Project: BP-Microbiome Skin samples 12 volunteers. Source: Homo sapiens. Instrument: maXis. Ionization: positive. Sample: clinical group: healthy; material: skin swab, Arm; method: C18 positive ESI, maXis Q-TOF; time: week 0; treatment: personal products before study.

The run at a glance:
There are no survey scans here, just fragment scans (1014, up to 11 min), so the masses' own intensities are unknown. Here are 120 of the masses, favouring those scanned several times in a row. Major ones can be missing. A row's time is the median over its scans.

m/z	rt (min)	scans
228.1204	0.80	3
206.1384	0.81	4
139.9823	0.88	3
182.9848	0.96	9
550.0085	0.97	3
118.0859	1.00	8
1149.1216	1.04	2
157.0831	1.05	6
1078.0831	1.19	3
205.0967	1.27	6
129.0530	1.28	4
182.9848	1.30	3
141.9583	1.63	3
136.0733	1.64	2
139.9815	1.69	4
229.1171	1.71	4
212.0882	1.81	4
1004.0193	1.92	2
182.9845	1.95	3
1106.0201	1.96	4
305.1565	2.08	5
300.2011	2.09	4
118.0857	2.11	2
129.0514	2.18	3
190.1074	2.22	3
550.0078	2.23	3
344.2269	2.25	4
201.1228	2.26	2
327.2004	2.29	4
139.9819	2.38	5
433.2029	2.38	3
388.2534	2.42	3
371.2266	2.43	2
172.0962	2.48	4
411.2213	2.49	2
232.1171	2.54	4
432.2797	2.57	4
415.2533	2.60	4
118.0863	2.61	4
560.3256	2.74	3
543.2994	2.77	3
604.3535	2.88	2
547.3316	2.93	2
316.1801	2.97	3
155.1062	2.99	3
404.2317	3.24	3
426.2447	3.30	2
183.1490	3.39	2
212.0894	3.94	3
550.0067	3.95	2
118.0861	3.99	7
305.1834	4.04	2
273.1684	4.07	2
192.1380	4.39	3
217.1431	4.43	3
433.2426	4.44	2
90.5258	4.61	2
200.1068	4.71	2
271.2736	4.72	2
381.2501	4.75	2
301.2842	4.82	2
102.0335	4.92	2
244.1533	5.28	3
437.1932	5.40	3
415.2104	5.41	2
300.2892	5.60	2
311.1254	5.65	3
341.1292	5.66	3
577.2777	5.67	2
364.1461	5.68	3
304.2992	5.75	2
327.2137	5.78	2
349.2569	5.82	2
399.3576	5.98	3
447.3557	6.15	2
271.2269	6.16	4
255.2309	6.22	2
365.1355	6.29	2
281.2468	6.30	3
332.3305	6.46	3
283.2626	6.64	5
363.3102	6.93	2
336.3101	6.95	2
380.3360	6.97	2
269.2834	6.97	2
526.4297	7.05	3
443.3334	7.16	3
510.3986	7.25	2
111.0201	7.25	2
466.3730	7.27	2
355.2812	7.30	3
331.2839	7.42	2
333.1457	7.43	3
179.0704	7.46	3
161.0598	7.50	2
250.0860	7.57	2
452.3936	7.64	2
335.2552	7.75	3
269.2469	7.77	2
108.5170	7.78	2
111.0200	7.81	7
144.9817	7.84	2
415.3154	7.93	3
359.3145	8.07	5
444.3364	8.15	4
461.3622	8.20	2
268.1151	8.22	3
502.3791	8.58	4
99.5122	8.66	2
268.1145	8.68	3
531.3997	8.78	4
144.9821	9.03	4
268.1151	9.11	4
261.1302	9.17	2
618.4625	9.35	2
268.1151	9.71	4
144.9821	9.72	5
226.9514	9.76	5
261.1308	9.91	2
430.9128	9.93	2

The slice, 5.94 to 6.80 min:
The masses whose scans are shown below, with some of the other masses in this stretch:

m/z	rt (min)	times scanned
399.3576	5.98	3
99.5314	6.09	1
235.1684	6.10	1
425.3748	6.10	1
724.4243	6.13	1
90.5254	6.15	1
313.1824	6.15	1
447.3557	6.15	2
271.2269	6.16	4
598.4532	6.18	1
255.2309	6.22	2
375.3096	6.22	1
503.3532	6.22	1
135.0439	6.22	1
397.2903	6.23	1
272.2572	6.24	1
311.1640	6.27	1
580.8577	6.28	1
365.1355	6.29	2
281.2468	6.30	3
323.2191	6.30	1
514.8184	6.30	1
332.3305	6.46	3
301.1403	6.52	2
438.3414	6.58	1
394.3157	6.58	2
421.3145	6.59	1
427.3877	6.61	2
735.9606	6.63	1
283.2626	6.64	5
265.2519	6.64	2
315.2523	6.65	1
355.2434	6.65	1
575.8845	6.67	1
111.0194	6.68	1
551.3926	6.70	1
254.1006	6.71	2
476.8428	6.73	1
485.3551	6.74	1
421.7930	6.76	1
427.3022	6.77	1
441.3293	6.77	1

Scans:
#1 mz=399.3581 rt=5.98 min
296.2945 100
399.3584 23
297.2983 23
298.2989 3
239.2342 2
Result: Likely pendecamaine, CCCCCCCCCCCCCCCC(=O)NCCC[N+](C)(C)CC(=O)[O-] or a close isomer (C23H46N2O3, [M+H]+). Class: Carboxylic acids and derivatives.
Assigned peaks: 399.3584 C23H47N2O3+ (precursor) | 296.2945 C19H38NO+

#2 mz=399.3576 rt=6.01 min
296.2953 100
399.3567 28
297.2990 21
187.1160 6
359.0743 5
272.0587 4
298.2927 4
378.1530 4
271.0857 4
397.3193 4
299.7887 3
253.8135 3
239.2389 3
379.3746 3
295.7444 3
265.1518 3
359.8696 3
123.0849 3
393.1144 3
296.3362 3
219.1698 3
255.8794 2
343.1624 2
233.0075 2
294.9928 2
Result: Likely pendecamaine, CCCCCCCCCCCCCCCC(=O)NCCC[N+](C)(C)CC(=O)[O-] or a close isomer (C23H46N2O3, [M+H]+). A better scan would help confirm this.
Assigned peaks: 399.3567 C23H47N2O3+ (precursor) | 296.2953 C19H38NO+

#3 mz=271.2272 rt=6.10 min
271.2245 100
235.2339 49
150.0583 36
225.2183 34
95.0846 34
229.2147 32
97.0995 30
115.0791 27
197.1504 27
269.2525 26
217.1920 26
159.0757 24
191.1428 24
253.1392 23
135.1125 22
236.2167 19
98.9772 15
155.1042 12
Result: Ion formula probably C16H31O3+. A better scan would help confirm this.

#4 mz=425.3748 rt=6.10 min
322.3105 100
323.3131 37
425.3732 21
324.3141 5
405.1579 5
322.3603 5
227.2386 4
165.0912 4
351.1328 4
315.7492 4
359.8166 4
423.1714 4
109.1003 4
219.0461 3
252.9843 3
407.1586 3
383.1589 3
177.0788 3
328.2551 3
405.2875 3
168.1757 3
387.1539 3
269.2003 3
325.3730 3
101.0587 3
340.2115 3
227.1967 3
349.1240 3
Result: Tentatively CCCCCCCCC=CCCCCCCCC(=O)NCCC[N+](C)(C)CC(=O)[O-] or a related isomer (C25H48N2O3, [M+H]+).
Assigned peaks: 425.3732 C25H49N2O3+ (precursor) | 322.3105 C21H40NO+ | 227.2386 C15H31O+

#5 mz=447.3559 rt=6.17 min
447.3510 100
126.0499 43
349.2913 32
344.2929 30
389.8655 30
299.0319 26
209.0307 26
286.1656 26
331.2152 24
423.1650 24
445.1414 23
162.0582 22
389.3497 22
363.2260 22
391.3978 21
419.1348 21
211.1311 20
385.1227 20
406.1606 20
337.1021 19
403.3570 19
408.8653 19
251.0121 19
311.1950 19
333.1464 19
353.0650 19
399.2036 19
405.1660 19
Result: Elutes with scan 4, and the two masses fit one molecule, C25H48N2O3, as [M+H]+ there and [M+Na]+ here. So this ion is probably C25H48N2NaO3+.

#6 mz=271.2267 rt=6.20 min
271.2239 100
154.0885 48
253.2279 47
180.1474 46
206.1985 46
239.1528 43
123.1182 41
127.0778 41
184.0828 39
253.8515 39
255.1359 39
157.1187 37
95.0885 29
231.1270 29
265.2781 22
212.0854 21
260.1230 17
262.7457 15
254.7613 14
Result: Ion formula probably C16H31O3+. A better scan would help confirm this. Much of the strong signal is not assigned to this ion.

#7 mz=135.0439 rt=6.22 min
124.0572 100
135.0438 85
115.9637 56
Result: Ion formula probably C8H7O2+. Possibly formed in the source. Much of the strong signal is not assigned to this ion.

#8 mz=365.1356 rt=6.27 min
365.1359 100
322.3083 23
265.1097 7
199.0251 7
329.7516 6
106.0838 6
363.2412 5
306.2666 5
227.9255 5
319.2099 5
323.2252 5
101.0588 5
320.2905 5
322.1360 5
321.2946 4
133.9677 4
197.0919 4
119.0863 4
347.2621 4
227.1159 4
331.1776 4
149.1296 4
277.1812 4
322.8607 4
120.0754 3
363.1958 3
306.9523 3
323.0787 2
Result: Ion formula probably C20H22NaO5+. Another ion of the same compound would help confirm this.

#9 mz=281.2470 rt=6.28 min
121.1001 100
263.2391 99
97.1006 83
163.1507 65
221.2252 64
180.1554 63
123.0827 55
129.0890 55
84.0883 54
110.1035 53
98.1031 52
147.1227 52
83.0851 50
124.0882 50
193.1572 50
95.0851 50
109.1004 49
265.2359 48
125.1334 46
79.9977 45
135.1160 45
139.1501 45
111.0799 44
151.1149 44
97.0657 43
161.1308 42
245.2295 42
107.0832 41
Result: Composition C18H33O2+; not identified further. Much of the strong signal is not assigned to this ion.

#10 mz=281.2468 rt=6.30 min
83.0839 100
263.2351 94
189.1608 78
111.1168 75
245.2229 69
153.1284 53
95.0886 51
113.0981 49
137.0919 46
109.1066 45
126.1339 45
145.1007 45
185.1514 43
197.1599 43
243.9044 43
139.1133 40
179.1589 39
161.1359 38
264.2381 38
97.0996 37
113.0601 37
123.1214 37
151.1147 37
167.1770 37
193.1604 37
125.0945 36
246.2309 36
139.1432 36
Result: Composition C18H33O2+; not identified further. Much of the strong signal is not assigned to this ion.

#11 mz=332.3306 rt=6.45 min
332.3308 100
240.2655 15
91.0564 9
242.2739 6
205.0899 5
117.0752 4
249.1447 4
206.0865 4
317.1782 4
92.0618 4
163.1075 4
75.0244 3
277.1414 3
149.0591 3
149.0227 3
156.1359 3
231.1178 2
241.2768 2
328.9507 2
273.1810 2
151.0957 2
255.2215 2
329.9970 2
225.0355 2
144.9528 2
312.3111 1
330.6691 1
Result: Ion formula probably C23H42N+.

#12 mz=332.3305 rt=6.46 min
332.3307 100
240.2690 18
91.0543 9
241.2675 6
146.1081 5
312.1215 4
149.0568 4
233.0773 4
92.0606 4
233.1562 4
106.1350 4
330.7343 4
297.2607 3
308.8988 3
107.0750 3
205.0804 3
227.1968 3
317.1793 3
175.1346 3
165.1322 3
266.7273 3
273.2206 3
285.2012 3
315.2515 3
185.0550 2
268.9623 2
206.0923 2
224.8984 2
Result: Tentatively Benzyl-dimethyl-tetradecylammonium, CCCCCCCCCCCCCC[N+](C)(C)Cc1ccccc1 or a related isomer (C23H42N, [M]+).

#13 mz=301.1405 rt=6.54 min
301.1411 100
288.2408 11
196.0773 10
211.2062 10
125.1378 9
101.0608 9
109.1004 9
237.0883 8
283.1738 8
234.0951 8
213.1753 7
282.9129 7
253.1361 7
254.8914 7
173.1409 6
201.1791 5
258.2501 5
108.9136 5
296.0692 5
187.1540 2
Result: Ion formula probably C16H22NaO4+. A better scan would help confirm this.

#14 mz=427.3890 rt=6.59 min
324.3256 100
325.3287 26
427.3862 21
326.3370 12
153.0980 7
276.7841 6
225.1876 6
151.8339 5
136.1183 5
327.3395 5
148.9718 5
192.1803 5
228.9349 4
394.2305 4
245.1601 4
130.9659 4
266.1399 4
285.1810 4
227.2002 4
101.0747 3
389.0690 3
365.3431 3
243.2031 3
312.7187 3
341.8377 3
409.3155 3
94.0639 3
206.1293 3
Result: Ion formula probably C25H51N2O3+.
Assigned peaks: 427.3862 C25H51N2O3+ (precursor) | 324.3256 C21H42NO+
Possible structures for C25H50N2O3 [M+H]+ (probability): carboxymethyl-dimethyl-[3-(octadecanoylamino)propyl]azanium, CCCCCCCCCCCCCCCCCC(=O)NCCC[N+](C)(C)CC(=O)[O-], p=37% | none of these, p=63%

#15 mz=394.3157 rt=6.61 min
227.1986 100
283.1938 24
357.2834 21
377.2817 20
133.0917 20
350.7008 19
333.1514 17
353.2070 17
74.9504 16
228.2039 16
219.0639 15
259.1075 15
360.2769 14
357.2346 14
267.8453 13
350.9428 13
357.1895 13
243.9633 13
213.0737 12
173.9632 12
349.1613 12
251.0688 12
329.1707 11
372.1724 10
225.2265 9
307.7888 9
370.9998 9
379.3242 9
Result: Composition C20H44NO6+; not identified further. A better scan would help confirm this. Much of the strong signal is not assigned to this ion.

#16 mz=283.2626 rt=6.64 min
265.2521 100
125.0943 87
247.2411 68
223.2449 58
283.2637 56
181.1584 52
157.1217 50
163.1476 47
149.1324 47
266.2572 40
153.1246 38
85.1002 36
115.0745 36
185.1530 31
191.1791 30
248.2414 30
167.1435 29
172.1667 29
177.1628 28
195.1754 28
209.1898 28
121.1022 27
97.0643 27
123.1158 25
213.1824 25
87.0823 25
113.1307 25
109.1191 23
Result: Composition C18H35O2+; not identified further.

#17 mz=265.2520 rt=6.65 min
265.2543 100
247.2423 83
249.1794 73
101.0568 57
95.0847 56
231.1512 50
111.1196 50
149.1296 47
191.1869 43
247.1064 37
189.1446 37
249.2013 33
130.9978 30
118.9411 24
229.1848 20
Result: Composition C18H33O+; not identified further. A better scan would help confirm this. Much of the strong signal is not assigned to this ion.

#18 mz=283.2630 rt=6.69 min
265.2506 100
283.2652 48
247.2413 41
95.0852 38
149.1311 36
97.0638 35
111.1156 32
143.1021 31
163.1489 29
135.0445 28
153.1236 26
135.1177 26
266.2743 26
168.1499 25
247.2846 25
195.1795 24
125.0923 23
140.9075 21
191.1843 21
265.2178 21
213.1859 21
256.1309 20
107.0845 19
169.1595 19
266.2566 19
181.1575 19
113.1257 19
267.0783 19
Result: Composition C18H35O2+; not identified further.

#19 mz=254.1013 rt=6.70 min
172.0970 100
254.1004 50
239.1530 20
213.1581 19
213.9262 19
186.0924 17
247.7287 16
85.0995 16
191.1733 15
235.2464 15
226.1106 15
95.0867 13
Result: Low-mass fragments fit 95.0867 C7H11+. Candidate ion formulas, none certain: C12H16NO5+, score 0.14.

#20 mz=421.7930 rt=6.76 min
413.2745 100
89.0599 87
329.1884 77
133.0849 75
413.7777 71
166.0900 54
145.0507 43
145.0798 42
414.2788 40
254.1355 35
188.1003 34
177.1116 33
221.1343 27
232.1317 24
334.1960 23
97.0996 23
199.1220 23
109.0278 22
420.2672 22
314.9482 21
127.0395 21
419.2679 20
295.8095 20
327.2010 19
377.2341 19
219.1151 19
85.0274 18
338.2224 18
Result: Low-mass fragments fit 97.0996 C7H13+, 89.0599 C4H9O2+. Often a marker: 89.0599 (polyethylene glycol unit); isomers are possible.

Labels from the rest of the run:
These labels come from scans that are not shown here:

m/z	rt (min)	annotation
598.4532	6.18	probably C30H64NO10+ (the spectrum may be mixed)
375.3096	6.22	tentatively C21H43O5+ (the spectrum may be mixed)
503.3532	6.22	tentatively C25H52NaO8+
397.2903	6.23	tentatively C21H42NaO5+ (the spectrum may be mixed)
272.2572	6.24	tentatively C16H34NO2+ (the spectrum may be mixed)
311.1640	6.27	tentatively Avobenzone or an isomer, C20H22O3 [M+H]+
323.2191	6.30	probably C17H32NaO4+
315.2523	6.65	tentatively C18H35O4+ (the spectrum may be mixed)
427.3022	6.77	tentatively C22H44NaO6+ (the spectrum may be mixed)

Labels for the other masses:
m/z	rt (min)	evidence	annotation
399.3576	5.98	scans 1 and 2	likely pendecamaine or an isomer, C23H46N2O3 [M+H]+, usually a lab contaminant
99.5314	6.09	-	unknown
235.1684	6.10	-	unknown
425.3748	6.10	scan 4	tentatively CCCCCCCCC=CCCCCCCCC(=O)NCCC[N+](C)(C)CC(=O)[O-] or an isomer, C25H48N2O3 [M+H]+, usually a lab contaminant
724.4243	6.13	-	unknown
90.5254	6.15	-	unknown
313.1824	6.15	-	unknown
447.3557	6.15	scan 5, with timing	probably [M+Na]+ of the molecule that gives 425.3748 (C25H48N2O3), usually a lab contaminant
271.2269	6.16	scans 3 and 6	tentatively C16H31O3+
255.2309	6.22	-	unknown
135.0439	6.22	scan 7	tentatively C8H7O2+ (the spectrum may be mixed)
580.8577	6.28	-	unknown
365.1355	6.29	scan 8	tentatively C20H22NaO5+
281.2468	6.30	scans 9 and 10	probably C18H33O2+ (the spectrum may be mixed)
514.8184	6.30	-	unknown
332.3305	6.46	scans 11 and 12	tentatively Benzyl-dimethyl-tetradecylammonium or an isomer, C23H42N [M]+, usually a lab contaminant
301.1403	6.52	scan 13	tentatively C16H22NaO4+
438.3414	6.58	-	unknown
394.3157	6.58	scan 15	probably C20H44NO6+ (the spectrum may be mixed)
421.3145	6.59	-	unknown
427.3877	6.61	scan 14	tentatively C25H51N2O3+
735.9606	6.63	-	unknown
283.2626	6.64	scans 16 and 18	probably C18H35O2+
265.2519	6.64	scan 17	probably C18H33O+ (the spectrum may be mixed)
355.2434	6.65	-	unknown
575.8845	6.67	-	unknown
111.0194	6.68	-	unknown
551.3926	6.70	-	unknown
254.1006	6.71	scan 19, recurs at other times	unknown (perhaps background, or a peak's tail)
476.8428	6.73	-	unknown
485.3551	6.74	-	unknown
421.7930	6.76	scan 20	unknown
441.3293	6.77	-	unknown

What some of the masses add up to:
- At 6.10 min, 2 masses probably come from one molecule, tentatively CCCCCCCCC=CCCCCCCCC(=O)NCCC[N+](C)(C)CC(=O)[O-] or an isomer (C25H48N2O3), usually a lab contaminant: 425.3748 [M+H]+ and 447.3557 [M+Na]+.